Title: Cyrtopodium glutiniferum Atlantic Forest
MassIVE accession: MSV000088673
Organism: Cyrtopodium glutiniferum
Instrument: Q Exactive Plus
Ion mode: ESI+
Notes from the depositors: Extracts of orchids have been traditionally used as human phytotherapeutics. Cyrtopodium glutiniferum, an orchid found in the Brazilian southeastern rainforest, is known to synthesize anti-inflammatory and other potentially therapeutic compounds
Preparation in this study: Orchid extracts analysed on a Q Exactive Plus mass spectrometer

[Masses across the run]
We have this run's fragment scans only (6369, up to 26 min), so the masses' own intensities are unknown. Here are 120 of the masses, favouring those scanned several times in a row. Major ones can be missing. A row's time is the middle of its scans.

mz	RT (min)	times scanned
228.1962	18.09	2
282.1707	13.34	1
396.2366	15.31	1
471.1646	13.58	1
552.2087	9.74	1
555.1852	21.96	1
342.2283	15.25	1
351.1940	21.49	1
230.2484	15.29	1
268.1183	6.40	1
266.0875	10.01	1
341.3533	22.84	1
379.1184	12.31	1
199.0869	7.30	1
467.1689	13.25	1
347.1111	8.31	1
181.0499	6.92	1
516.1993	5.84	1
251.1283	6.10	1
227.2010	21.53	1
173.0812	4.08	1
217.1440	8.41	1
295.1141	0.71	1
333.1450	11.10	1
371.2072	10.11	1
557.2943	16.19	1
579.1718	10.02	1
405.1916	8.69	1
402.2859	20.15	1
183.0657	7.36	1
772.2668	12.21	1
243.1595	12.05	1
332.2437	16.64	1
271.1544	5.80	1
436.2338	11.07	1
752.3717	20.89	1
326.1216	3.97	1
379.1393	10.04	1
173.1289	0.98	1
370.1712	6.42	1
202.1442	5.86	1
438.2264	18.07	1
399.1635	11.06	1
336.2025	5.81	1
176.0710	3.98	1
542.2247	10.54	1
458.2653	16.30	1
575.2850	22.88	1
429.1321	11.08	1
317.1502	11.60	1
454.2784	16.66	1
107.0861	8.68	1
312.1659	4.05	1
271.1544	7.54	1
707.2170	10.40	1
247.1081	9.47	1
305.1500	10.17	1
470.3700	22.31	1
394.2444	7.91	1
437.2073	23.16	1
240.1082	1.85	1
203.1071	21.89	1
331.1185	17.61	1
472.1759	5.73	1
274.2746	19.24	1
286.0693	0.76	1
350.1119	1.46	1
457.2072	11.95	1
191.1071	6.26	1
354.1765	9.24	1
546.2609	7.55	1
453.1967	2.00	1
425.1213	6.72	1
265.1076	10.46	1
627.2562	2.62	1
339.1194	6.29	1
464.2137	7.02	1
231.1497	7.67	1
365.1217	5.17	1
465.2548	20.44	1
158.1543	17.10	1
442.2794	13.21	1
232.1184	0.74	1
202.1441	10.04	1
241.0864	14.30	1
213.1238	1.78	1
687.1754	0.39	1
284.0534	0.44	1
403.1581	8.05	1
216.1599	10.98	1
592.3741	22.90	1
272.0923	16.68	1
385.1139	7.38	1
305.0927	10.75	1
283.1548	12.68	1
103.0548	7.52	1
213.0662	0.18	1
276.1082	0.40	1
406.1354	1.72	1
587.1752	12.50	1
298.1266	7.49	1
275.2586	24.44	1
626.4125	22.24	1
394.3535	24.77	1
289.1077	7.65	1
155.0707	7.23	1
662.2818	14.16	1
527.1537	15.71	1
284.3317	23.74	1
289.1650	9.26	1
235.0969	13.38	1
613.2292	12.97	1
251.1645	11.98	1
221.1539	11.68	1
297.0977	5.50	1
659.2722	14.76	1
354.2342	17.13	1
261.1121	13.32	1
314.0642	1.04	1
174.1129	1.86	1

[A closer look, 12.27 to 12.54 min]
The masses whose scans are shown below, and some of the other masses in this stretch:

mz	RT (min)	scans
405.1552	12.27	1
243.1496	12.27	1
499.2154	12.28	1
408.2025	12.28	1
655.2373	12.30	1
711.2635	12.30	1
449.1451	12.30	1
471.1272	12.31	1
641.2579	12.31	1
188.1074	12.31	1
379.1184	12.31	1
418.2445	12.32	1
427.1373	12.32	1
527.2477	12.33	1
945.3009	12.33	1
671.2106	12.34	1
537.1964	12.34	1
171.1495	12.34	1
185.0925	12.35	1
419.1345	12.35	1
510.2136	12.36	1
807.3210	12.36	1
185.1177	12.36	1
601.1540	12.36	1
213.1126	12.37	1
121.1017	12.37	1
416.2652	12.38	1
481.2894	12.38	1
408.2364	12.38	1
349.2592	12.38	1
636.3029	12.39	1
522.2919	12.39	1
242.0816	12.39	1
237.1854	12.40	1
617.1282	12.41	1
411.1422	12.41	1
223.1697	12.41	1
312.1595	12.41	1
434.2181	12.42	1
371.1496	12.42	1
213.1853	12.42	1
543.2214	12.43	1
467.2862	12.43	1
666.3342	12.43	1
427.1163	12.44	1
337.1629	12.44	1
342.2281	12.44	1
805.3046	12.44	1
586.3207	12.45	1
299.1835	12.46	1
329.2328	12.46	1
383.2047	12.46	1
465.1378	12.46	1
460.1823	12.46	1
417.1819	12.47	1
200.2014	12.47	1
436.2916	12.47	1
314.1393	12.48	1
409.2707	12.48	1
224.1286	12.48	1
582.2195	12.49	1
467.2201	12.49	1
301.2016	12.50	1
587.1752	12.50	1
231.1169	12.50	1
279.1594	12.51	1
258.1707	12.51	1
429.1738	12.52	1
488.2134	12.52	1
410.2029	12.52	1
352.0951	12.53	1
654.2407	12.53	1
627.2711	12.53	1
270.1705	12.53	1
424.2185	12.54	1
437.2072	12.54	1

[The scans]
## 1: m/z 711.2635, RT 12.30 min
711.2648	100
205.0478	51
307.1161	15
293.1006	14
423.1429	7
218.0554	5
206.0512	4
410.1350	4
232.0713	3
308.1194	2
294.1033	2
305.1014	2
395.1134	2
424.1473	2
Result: Likely formula C35H44O14 ([M+Na]+, ion C35H44NaO14+). Estimated probability 0.84.
Peaks: m/z 205.0478 C9H10NaO4+; m/z 293.1006 C13H18NaO6+; m/z 307.1161 C14H20NaO6+; m/z 423.1429 C22H24NaO7+; m/z 711.2648 precursor

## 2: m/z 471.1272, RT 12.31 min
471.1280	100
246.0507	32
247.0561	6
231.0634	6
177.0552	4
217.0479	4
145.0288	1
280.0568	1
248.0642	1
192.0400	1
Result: Likely formula C22H24O10 ([M+Na]+, ion C22H24NaO10+). Estimated probability 0.89.
Peaks: m/z 145.0288 C9H5O2+; m/z 177.0552 C10H9O3+; m/z 217.0479 C10H10NaO4+; m/z 231.0634 C11H12NaO4+; m/z 246.0507 C11H11NaO5+•; m/z 471.1280 precursor

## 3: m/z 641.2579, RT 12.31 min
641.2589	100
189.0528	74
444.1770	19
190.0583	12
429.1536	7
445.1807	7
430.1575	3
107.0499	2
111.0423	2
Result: Likely formula C32H42O12 ([M+Na]+, ion C32H42NaO12+). Estimated probability 0.99. Class: Dibenzylbutane lignans.
Peaks: m/z 189.0528 C9H10NaO3+; m/z 429.1536 C21H26NaO8+; m/z 444.1770 C22H29NaO8+•; m/z 641.2589 precursor
Possible structures for C32H42O12 [M+Na]+ (probability): COc1cc(C(O)C(CO)Oc2c(OC)cc(CC(CO)C(CO)Cc3cc(OC)c(O)c(OC)c3)cc2OC)ccc1O (in silico): 0.19; something else: 0.81

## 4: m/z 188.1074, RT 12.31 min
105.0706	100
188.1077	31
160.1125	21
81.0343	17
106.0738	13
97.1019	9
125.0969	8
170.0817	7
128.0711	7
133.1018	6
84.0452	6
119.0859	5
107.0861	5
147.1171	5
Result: The ion is C12H14NO+. Estimated probability 0.98.
Peaks: m/z 81.0343 C5H5O+ (C7H9N lost); m/z 84.0452 C4H6NO+ (C8H8 lost); m/z 105.0706 C8H9+ (C4H5NO lost); m/z 107.0861 C8H11+ (C4H3NO lost); m/z 119.0859 C9H11+ (C3H3NO lost); m/z 133.1018 C10H13+ (C2HNO lost); m/z 160.1125 C11H14N+ (CO lost); m/z 188.1077 precursor

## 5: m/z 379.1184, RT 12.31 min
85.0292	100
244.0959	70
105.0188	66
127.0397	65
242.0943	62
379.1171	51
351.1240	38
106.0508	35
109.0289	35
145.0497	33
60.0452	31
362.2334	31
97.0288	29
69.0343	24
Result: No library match. Formula: undetermined. Precursor loses CO to 351.1240. By mass alone: 127.0397 C6H7O3+, 109.0289 C6H5O2+, 106.0508 C3H8NO3+, 105.0188 C3H5O4+, 97.0288 C5H5O2+, 85.0292 C4H5O2+, 69.0343 C4H5O+, 60.0452 C2H6NO+.

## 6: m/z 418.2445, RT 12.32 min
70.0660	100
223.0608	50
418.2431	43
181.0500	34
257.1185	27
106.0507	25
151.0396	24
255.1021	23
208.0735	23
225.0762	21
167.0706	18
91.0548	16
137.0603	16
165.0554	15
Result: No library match. Formula: undetermined. By mass alone: 106.0507 C3H8NO3+, 91.0548 C7H7+. Commonly read as 91.0548 (benzyl or tropylium), though other structures fit.

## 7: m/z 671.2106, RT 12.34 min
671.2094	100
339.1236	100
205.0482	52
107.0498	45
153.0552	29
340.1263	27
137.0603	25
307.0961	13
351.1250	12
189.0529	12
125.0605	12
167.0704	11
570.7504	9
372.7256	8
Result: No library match. Tentative formulas, best first: C27H40N2NaO14S+ 0.66. If right, neutral C27H40N2O14S, [M+Na]+. If C27H40N2NaO14S+: assigned ions: 205.0482 C9H10NaO4+, 189.0529 C9H10NaO3+, 167.0704 C9H11O3+, 153.0552 C8H9O3+, 137.0603 C8H9O2+, 125.0605 C7H9O2+, 107.0498 C7H7O+.

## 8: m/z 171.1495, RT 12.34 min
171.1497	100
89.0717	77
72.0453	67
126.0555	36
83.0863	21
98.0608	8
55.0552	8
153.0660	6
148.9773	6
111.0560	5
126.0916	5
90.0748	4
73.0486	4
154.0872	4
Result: Likely formula C9H18N2O ([M+H]+, ion C9H19N2O+). Estimated probability 0.95.
Peaks: m/z 55.0552 C4H7+ (C5H12N2O lost); m/z 72.0453 C3H6NO+ (C6H13N lost); m/z 83.0863 C6H11+ (C3H8N2O lost); m/z 89.0717 C3H9N2O+ (C6H10 lost); m/z 98.0608 C5H8NO+ (C4H11N lost); m/z 126.0916 C7H12NO+ (C2H7N lost); m/z 171.1497 precursor
Possible structures for C9H18N2O [M+H]+ (probability): 3-Cyclohexyl-1,1-dimethylurea, CN(C)C(=O)NC1CCCCC1: 0.20; something else: 0.80

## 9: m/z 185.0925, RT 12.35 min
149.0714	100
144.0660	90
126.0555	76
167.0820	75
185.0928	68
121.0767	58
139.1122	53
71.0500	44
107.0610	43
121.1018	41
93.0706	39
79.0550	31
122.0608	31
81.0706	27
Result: The ion is C8H13N2O3+. Estimated probability 0.99.
Peaks: m/z 71.0500 C4H7O+ (C4H6N2O2 lost); m/z 79.0550 C6H7+ (C2H6N2O3 lost); m/z 81.0706 C6H9+ (C2H4N2O3 lost); m/z 93.0706 C7H9+ (CH4N2O3 lost); m/z 107.0610 C6H7N2+ (C2H6O3 lost); m/z 121.0767 C7H9N2+ (CH2O2 + H2O lost); m/z 122.0608 C7H8NO+ (CH5NO2 lost); m/z 126.0555 C6H8NO2+ (C2H5NO lost); m/z 144.0660 C6H10NO3+ (C2H3N lost); m/z 149.0714 C8H9N2O+ (2 H2O lost); m/z 167.0820 C8H11N2O2+ (H2O lost); m/z 185.0928 precursor

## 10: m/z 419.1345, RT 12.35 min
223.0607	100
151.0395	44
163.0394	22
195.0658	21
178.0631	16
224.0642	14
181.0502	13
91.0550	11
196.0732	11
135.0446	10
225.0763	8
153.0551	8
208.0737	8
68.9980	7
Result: The ion is C21H23O9+. Estimated probability 1.00.
Peaks: m/z 68.9980 C3HO2+; m/z 91.0550 C7H7+; m/z 135.0446 C8H7O2+; m/z 151.0395 C8H7O3+; m/z 153.0551 C8H9O3+; m/z 163.0394 C9H7O3+; m/z 178.0631 C10H10O3+•; m/z 181.0502 C9H9O4+; m/z 195.0658 C10H11O4+; m/z 196.0732 C10H12O4+•; m/z 223.0607 C11H11O5+ (C10H12O4 lost); m/z 225.0763 C11H13O5+ (C10H10O4 lost)

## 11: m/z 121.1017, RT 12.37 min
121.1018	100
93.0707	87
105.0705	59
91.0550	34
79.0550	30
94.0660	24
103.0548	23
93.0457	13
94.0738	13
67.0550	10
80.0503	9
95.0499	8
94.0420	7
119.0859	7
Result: The ion is C9H13+. Estimated probability 0.96.
Peaks: m/z 67.0550 C5H7+ (C4H6 lost); m/z 79.0550 C6H7+ (C3H6 lost); m/z 91.0550 C7H7+ (C2H6 lost); m/z 93.0707 C7H9+ (C2H4 lost); m/z 105.0705 C8H9+ (CH4 lost); m/z 121.1018 precursor

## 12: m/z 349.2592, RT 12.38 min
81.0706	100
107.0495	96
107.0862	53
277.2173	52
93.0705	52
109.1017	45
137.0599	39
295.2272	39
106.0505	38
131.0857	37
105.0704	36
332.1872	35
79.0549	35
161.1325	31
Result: Likely formula C18H36O6 ([M+H]+, ion C18H37O6+). Estimated probability 0.96.
Peaks: m/z 79.0549 C6H7+; m/z 81.0706 C6H9+; m/z 93.0705 C7H9+; m/z 105.0704 C8H9+; m/z 107.0495 C7H7O+; m/z 107.0862 C8H11+; m/z 109.1017 C8H13+; m/z 131.0857 C10H11+; m/z 137.0599 C8H9O2+; m/z 161.1325 C12H17+; m/z 277.2173 C18H29O2+

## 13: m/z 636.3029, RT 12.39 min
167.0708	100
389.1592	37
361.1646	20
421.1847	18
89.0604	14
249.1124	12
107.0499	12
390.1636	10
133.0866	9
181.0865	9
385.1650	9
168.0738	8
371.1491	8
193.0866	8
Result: Comes out with scan 3, and the two masses fit one molecule, C32H42O12, as [M+Na]+ there and [M+NH4]+ here. That would make the ion C32H46NO12+.
Peaks: m/z 89.0604 C4H9O2+; m/z 107.0499 C7H7O+; m/z 133.0866 C6H13O3+; m/z 167.0708 C9H11O3+; m/z 181.0865 C10H13O3+; m/z 193.0866 C11H13O3+
Possible structures for C32H42O12 [M+NH4]+ (probability): COc1cc(C(O)C(CO)Oc2c(OC)cc(CC(CO)C(CO)Cc3cc(OC)c(O)c(OC)c3)cc2OC)ccc1O (in silico): 0.10; something else: 0.90

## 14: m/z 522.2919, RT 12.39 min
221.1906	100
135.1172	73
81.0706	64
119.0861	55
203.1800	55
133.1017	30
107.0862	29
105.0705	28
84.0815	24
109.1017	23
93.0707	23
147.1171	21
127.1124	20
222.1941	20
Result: The ion is C24H44NO11+. Estimated probability 0.95.
Peaks: m/z 81.0706 C6H9+; m/z 93.0707 C7H9+; m/z 105.0705 C8H9+; m/z 107.0862 C8H11+; m/z 109.1017 C8H13+; m/z 119.0861 C9H11+; m/z 127.1124 C8H15O+; m/z 133.1017 C10H13+; m/z 135.1172 C10H15+; m/z 147.1171 C11H15+; m/z 203.1800 C15H23+; m/z 221.1906 C15H25O+

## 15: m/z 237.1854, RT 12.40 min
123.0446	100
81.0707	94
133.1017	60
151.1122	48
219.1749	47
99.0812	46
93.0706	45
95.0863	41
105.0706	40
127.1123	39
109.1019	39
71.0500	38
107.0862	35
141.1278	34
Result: The ion is C15H25O2+. Estimated probability 1.00.
Peaks: m/z 71.0500 C4H7O+ (C11H18O lost); m/z 81.0707 C6H9+ (C9H16O2 lost); m/z 93.0706 C7H9+ (C8H16O2 lost); m/z 95.0863 C7H11+ (C8H14O2 lost); m/z 99.0812 C6H11O+ (C9H14O lost); m/z 105.0706 C8H9+ (C7H16O2 lost); m/z 107.0862 C8H11+ (C7H14O2 lost); m/z 109.1019 C8H13+ (C7H12O2 lost); m/z 123.0446 C7H7O2+ (C8H18 lost); m/z 127.1123 C8H15O+ (C7H10O lost); m/z 133.1017 C10H13+ (C5H12O2 lost); m/z 141.1278 C9H17O+ (C6H8O lost); m/z 151.1122 C10H15O+ (C5H10O lost); m/z 219.1749 C15H23O+ (H2O lost)

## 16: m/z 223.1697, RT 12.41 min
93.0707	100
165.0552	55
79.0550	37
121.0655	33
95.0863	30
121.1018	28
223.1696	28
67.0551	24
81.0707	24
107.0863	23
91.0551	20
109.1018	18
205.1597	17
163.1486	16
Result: The ion is C14H23O2+. Estimated probability 1.00.
Peaks: m/z 67.0551 C5H7+ (C9H16O2 lost); m/z 79.0550 C6H7+ (C8H16O2 lost); m/z 81.0707 C6H9+ (C8H14O2 lost); m/z 91.0551 C7H7+ (C7H16O2 lost); m/z 93.0707 C7H9+ (C7H14O2 lost); m/z 95.0863 C7H11+ (C7H12O2 lost); m/z 107.0863 C8H11+ (C6H12O2 lost); m/z 109.1018 C8H13+ (C6H10O2 lost); m/z 121.0655 C8H9O+ (C6H14O lost); m/z 121.1018 C9H13+ (C5H10O2 lost); m/z 163.1486 C12H19+ (C2H4O2 lost); m/z 205.1597 C14H21O+ (H2O lost); m/z 223.1696 precursor

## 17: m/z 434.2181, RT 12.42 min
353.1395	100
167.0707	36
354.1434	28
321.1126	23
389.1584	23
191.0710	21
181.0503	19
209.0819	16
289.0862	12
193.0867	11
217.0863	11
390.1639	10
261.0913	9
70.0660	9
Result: Likely formula C23H28O7 ([M+NH4]+, ion C23H32NO7+). Estimated probability 0.96.
Peaks: m/z 167.0707 C9H11O3+; m/z 181.0503 C9H9O4+; m/z 191.0710 C11H11O3+; m/z 193.0867 C11H13O3+; m/z 209.0819 C11H13O4+; m/z 217.0863 C13H13O3+; m/z 353.1395 C21H21O5+

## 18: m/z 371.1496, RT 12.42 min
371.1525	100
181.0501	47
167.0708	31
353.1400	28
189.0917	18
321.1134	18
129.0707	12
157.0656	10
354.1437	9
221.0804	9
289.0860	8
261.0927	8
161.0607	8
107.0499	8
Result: Formula only (level 4): ion C21H23O6+; adduct uncertain.
Peaks: m/z 107.0499 C7H7O+; m/z 129.0707 C10H9+; m/z 157.0656 C11H9O+; m/z 161.0607 C10H9O2+; m/z 167.0708 C9H11O3+; m/z 181.0501 C9H9O4+ (C12H14O2 lost); m/z 189.0917 C12H13O2+ (C9H10O4 lost); m/z 261.0927 C18H13O2+; m/z 321.1134 C20H17O4+; m/z 353.1400 C21H21O5+ (H2O lost); m/z 371.1525 precursor

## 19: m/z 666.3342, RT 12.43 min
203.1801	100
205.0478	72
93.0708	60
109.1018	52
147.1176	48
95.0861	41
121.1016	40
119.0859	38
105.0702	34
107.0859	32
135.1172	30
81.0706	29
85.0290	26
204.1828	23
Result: Likely formula C30H48O15 ([M+NH4]+, ion C30H52NO15+). Estimated probability 0.93.
Peaks: m/z 81.0706 C6H9+; m/z 85.0290 C4H5O2+; m/z 93.0708 C7H9+; m/z 95.0861 C7H11+; m/z 105.0702 C8H9+; m/z 107.0859 C8H11+; m/z 109.1018 C8H13+; m/z 119.0859 C9H11+; m/z 121.1016 C9H13+; m/z 135.1172 C10H15+; m/z 147.1176 C11H15+; m/z 203.1801 C15H23+

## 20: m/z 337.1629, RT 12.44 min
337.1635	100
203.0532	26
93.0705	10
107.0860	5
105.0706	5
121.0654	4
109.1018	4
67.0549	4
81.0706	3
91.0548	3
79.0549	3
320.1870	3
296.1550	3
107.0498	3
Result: Likely formula C16H26O6 ([M+Na]+, ion C16H26NaO6+). Estimated probability 0.97.
Peaks: m/z 67.0549 C5H7+; m/z 79.0549 C6H7+; m/z 81.0706 C6H9+; m/z 91.0548 C7H7+; m/z 93.0705 C7H9+; m/z 105.0706 C8H9+; m/z 107.0498 C7H7O+; m/z 107.0860 C8H11+; m/z 109.1018 C8H13+; m/z 121.0654 C8H9O+; m/z 203.0532 C6H12NaO6+ (C10H14 lost); m/z 337.1635 precursor

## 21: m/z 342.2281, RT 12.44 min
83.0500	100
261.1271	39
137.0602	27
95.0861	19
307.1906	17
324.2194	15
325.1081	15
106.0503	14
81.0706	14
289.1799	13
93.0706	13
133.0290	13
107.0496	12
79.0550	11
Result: The ion is C18H32NO5+. Estimated probability 0.99.
Peaks: m/z 79.0550 C6H7+; m/z 81.0706 C6H9+; m/z 83.0500 C5H7O+; m/z 93.0706 C7H9+; m/z 95.0861 C7H11+; m/z 106.0503 C3H8NO3+; m/z 107.0496 C7H7O+; m/z 133.0290 C8H5O2+; m/z 137.0602 C8H9O2+; m/z 324.2194 C18H30NO4+ (H2O lost)

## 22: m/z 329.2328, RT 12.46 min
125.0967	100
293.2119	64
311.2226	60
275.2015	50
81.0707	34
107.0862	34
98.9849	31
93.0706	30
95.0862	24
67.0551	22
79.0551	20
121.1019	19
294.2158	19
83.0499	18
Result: The ion is C18H33O5+. Estimated probability 0.99.
Peaks: m/z 67.0551 C5H7+; m/z 79.0551 C6H7+; m/z 81.0707 C6H9+; m/z 83.0499 C5H7O+; m/z 93.0706 C7H9+; m/z 95.0862 C7H11+; m/z 107.0862 C8H11+; m/z 121.1019 C9H13+; m/z 125.0967 C8H13O+; m/z 275.2015 C18H27O2+ (3 H2O lost); m/z 293.2119 C18H29O3+ (2 H2O lost); m/z 311.2226 C18H31O4+ (H2O lost)

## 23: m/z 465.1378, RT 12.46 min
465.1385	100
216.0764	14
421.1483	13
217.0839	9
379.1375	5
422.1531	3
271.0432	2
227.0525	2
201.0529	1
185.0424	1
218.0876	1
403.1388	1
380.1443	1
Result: Likely formula C20H26O11 ([M+Na]+, ion C20H26NaO11+). Estimated probability 0.95.
Peaks: m/z 185.0424 C6H10NaO5+; m/z 201.0529 C10H10NaO3+; m/z 216.0764 C11H13NaO3+•; m/z 217.0839 C11H14NaO3+; m/z 271.0432 C9H12NaO8+ (C11H14O3 lost); m/z 379.1375 C17H24NaO8+ (C3H2O3 lost); m/z 403.1388 C19H24NaO8+ (CH2O3 lost); m/z 421.1483 C19H26NaO9+ (CO2 lost); m/z 465.1385 precursor
Possible structures for C20H26O11 [M+Na]+ (probability): CC=Cc1cc(OC)c(OC2OC(COC(=O)CC(=O)O)C(O)C(O)C2O)c(OC)c1 (in silico): 0.18; something else: 0.82

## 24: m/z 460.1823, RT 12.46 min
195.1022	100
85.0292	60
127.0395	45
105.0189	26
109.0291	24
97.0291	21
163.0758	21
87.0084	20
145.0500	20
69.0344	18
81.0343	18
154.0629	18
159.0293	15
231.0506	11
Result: Comes out with scan 23, and together they fit one molecule, C20H26O11, as [M+Na]+ there and [M+NH4]+ here. So this ion is probably C20H30NO11+.
Peaks: m/z 69.0344 C4H5O+; m/z 81.0343 C5H5O+; m/z 85.0292 C4H5O2+; m/z 87.0084 C3H3O3+; m/z 97.0291 C5H5O2+; m/z 105.0189 C3H5O4+; m/z 109.0291 C6H5O2+; m/z 127.0395 C6H7O3+; m/z 145.0500 C6H9O4+; m/z 154.0629 C8H10O3+•; m/z 159.0293 C6H7O5+; m/z 163.0758 C10H11O2+; m/z 195.1022 C11H15O3+; m/z 231.0506 C9H11O7+
Possible structures for C20H26O11 [M+NH4]+ (probability): C=CCc1cc(OC)c(OC2OC(COC(=O)CC(=O)O)C(O)C(O)C2O)c(OC)c1 (in silico): 0.11; something else: 0.89

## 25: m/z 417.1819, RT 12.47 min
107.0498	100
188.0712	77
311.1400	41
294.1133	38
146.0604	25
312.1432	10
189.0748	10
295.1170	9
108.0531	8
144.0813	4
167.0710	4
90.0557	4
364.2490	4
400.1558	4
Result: Likely formula C25H24N2O4 ([M+H]+, ion C25H25N2O4+). Estimated probability 0.96.
Peaks: m/z 107.0498 C7H7O+; m/z 144.0813 C10H10N+; m/z 146.0604 C9H8NO+; m/z 167.0710 C9H11O3+; m/z 188.0712 C11H10NO2+; m/z 294.1133 C18H16NO3+ (C7H9NO lost); m/z 311.1400 C18H19N2O3+ (C7H6O lost)

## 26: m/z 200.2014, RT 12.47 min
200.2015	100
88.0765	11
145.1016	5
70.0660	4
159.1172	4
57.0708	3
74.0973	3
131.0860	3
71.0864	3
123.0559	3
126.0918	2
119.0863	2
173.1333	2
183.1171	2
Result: Likely formula C12H25NO ([M+H]+, ion C12H26NO+). Estimated probability 0.94.
Peaks: m/z 57.0708 C4H9+ (C8H17NO lost); m/z 70.0660 C4H8N+ (C8H18O lost); m/z 71.0864 C5H11+ (C7H15NO lost); m/z 74.0973 C4H12N+ (C8H14O lost); m/z 88.0765 C4H10NO+ (C8H16 lost); m/z 200.2015 precursor
Possible structures for C12H25NO [M+H]+ (probability): Dodecanamide, CCCCCCCCCCCC(N)=O: 0.32; 4-(5-methylheptyl)morpholine, CCC(C)CCCCN1CCOCC1: 0.07; 4-octylmorpholine, CCCCCCCCN1CCOCC1: 0.03; something else: 0.58

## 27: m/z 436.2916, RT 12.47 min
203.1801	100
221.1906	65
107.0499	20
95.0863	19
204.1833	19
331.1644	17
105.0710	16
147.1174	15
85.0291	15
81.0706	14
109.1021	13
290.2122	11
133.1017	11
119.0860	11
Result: Likely formula C21H38O8 ([M+NH4]+, ion C21H42NO8+). Estimated probability 0.91.
Peaks: m/z 81.0706 C6H9+; m/z 85.0291 C4H5O2+; m/z 95.0863 C7H11+; m/z 105.0710 C8H9+; m/z 107.0499 C7H7O+; m/z 109.1021 C8H13+; m/z 119.0860 C9H11+; m/z 133.1017 C10H13+; m/z 147.1174 C11H15+; m/z 203.1801 C15H23+; m/z 221.1906 C15H25O+; m/z 290.2122 C18H28NO2+

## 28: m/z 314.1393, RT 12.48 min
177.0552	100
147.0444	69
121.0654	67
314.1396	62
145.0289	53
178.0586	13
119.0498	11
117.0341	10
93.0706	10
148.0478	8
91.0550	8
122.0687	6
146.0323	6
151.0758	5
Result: feruloyltyramine, C18H19NO4, [M+H]+, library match (level 2). SMILES COc1cc(C=CC(=O)NCCc2ccc(O)cc2)ccc1O.
Peaks: m/z 91.0550 C7H7+ benzyl/tropylium; m/z 93.0706 C7H9+; m/z 117.0341 C8H5O+ (C10H15NO3 lost); m/z 121.0654 C8H9O+ (C10H11NO3 lost); m/z 145.0289 C9H5O2+ (C9H15NO2 lost); m/z 177.0552 C10H9O3+ feruloyl acylium; m/z 314.1396 precursor

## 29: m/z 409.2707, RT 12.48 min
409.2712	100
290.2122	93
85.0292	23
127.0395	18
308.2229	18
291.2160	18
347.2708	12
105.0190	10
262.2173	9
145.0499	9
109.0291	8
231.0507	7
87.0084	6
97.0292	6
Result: Likely formula C22H36N2O5 ([M+H]+, ion C22H37N2O5+). Estimated probability 0.91.
Peaks: m/z 85.0292 C4H5O2+; m/z 87.0084 C3H3O3+; m/z 97.0292 C5H5O2+; m/z 105.0190 C3H5O4+; m/z 109.0291 C6H5O2+; m/z 127.0395 C6H7O3+; m/z 145.0499 C6H9O4+; m/z 262.2173 C17H28NO+ (C5H9NO4 lost); m/z 290.2122 C18H28NO2+ (C4H9NO3 lost); m/z 308.2229 C18H30NO3+ (C4H7NO2 lost); m/z 347.2708 C21H35N2O2+ (CH2O3 lost); m/z 409.2712 precursor

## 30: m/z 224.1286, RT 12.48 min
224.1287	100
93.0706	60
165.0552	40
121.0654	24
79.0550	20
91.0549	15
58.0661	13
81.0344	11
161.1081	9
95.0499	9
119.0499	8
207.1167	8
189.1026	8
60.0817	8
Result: The ion is C12H18NO3+. Estimated probability 0.99.
Peaks: m/z 58.0661 C3H8N+ (C9H10O3 lost); m/z 60.0817 C3H10N+ (C9H8O3 lost); m/z 79.0550 C6H7+ (C6H11NO3 lost); m/z 81.0344 C5H5O+ (C7H13NO2 lost); m/z 91.0549 C7H7+ (C5H11NO3 lost); m/z 93.0706 C7H9+ (C5H9NO3 lost); m/z 95.0499 C6H7O+ (C6H11NO2 lost); m/z 119.0499 C8H7O+ (C4H11NO2 lost); m/z 121.0654 C8H9O+ (C4H9NO2 lost); m/z 165.0552 C9H9O3+ (C3H9N lost); m/z 224.1287 precursor

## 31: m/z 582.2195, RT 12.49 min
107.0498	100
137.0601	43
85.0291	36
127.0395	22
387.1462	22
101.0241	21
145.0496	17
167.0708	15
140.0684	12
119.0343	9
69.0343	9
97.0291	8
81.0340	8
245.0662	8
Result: Likely formula C27H32O13 ([M+NH4]+, ion C27H36NO13+). Estimated probability 0.96.
Peaks: m/z 69.0343 C4H5O+; m/z 81.0340 C5H5O+; m/z 85.0291 C4H5O2+; m/z 97.0291 C5H5O2+; m/z 101.0241 C4H5O3+; m/z 107.0498 C7H7O+; m/z 119.0343 C4H7O4+; m/z 127.0395 C6H7O3+; m/z 137.0601 C8H9O2+; m/z 145.0496 C6H9O4+; m/z 167.0708 C9H11O3+; m/z 245.0662 C10H13O7+; m/z 387.1462 C21H23O7+ (C6H13NO6 lost)

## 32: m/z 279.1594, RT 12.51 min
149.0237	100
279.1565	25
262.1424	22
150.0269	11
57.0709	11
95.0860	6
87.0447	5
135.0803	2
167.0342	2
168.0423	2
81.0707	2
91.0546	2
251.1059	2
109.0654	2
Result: Likely formula C16H22O4 ([M+H]+, ion C16H23O4+). Estimated probability 1.00.
Peaks: m/z 57.0709 C4H9+; m/z 87.0447 C4H7O2+ (C12H16O2 lost); m/z 95.0860 C7H11+ (C9H12O4 lost); m/z 149.0237 C8H5O3+ (C8H18O lost)
Possible structures for C16H22O4 [M+H]+ (probability): Dibutyl phthalate, CCCCOC(=O)c1ccccc1C(=O)OCCCC: 0.16; Diisobutyl phthalate, CC(C)COC(=O)c1ccccc1C(=O)OCC(C)C: 0.10; Di-tert-butyl phthalate, CC(C)(C)OC(=O)c1ccccc1C(=O)OC(C)(C)C: 0.03; something else: 0.71

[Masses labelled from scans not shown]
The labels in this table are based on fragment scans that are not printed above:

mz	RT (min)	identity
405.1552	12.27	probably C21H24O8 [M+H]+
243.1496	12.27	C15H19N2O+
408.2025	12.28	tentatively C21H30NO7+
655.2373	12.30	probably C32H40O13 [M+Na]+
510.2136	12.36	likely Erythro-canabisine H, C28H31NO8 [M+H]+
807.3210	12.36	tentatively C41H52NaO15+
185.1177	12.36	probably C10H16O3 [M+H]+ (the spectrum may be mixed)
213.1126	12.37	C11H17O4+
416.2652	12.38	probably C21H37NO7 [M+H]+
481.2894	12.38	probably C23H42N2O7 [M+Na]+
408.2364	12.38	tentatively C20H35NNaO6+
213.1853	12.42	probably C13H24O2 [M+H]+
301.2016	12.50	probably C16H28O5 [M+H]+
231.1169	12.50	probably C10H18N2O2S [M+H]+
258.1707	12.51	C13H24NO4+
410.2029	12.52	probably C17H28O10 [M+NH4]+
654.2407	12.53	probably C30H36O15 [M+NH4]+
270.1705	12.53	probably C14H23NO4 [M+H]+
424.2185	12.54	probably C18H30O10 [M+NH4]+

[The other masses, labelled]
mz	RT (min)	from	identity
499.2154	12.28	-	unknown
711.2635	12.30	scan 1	probably C35H44O14 [M+Na]+
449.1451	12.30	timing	probably [M+H]+ of the molecule that gives 471.1272 (C22H24O10)
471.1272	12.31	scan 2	probably C22H24O10 [M+Na]+
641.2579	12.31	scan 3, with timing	probably [M+Na]+ of the molecule that gives 636.3029 (C32H42O12)
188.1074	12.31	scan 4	C12H14NO+
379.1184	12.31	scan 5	unknown
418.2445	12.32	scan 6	unknown
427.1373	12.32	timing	probably [M+Na]+ of the molecule that gives 405.1552 (C21H24O8)
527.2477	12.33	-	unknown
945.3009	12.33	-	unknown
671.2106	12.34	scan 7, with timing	probably [M+K]+ of the molecule that gives 655.2373 (C32H40O13)
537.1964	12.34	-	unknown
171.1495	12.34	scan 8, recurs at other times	probably C9H18N2O [M+H]+ (perhaps background, or a peak's tail)
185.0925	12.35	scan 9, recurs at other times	C8H13N2O3+ (perhaps background, or a peak's tail)
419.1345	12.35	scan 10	C21H23O9+
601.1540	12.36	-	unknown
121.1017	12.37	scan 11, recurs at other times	C9H13+ (perhaps background, or a peak's tail)
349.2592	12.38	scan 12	probably C18H36O6 [M+H]+
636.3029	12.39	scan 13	probably C32H42O12 [M+NH4]+
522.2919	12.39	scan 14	C24H44NO11+
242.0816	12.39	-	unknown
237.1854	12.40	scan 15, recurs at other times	C15H25O2+ (perhaps background, or a peak's tail)
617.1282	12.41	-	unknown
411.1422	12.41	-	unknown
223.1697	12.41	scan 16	C14H23O2+
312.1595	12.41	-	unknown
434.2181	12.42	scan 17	probably C23H28O7 [M+NH4]+
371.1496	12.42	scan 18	C21H23O6+
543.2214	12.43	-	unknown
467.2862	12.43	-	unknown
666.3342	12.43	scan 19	probably C30H48O15 [M+NH4]+
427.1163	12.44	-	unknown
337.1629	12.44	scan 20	probably C16H26O6 [M+Na]+
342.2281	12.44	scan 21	C18H32NO5+
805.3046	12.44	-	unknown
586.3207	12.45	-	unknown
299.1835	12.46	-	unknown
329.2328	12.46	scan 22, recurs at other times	C18H33O5+ (perhaps background, or a peak's tail)
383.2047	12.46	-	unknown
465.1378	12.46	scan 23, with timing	probably [M+Na]+ of the molecule that gives 460.1823 (C20H26O11)
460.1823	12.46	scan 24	probably C20H26O11 [M+NH4]+
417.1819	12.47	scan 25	probably C25H24N2O4 [M+H]+
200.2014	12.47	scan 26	probably C12H25NO [M+H]+
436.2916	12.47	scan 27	probably C21H38O8 [M+NH4]+
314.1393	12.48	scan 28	putatively feruloyltyramine, C18H19NO4 [M+H]+
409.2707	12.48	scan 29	probably C22H36N2O5 [M+H]+
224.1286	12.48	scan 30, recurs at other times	C12H18NO3+ (perhaps background, or a peak's tail)
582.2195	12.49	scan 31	probably C27H32O13 [M+NH4]+
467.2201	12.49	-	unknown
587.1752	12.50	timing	probably [M+Na]+ of the molecule that gives 582.2195 (C27H32O13)
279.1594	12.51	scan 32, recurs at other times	probably C16H22O4 [M+H]+ (perhaps background, or a peak's tail)
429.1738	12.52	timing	probably [M+Na]+ of the molecule that gives 424.2185 (C18H30O10)
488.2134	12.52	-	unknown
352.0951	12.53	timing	probably [M+K]+ of the molecule that gives 314.1393 (putatively feruloyltyramine)
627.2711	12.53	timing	probably [2M+H]+ of the molecule that gives 314.1393 (putatively feruloyltyramine)
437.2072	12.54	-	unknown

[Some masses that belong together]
- At 12.27 min, 2 masses probably come from one molecule, C21H24O8: 405.1552 [M+H]+ and 427.1373 [M+Na]+.
- At 12.30 min, 2 masses probably come from one molecule, C32H40O13: 655.2373 [M+Na]+ and 671.2106 [M+K]+.
- At 12.31 min, 2 masses probably come from one molecule, C22H24O10: 471.1272 [M+Na]+ and 449.1451 [M+H]+.
- At 12.39 min, 2 masses probably come from one molecule, C32H42O12: 636.3029 [M+NH4]+ and 641.2579 [M+Na]+.
- At 12.46 min, 2 masses probably come from one molecule, C20H26O11: 460.1823 [M+NH4]+ and 465.1378 [M+Na]+.
- At 12.48 min, 3 masses probably come from one molecule, putatively feruloyltyramine (C18H19NO4): 314.1393 [M+H]+, 352.0951 [M+K]+ and 627.2711 [2M+H]+.
- At 12.49 min, 2 masses probably come from one molecule, C27H32O13: 582.2195 [M+NH4]+ and 587.1752 [M+Na]+.
- At 12.54 min, 2 masses probably come from one molecule, C18H30O10: 424.2185 [M+NH4]+ and 429.1738 [M+Na]+.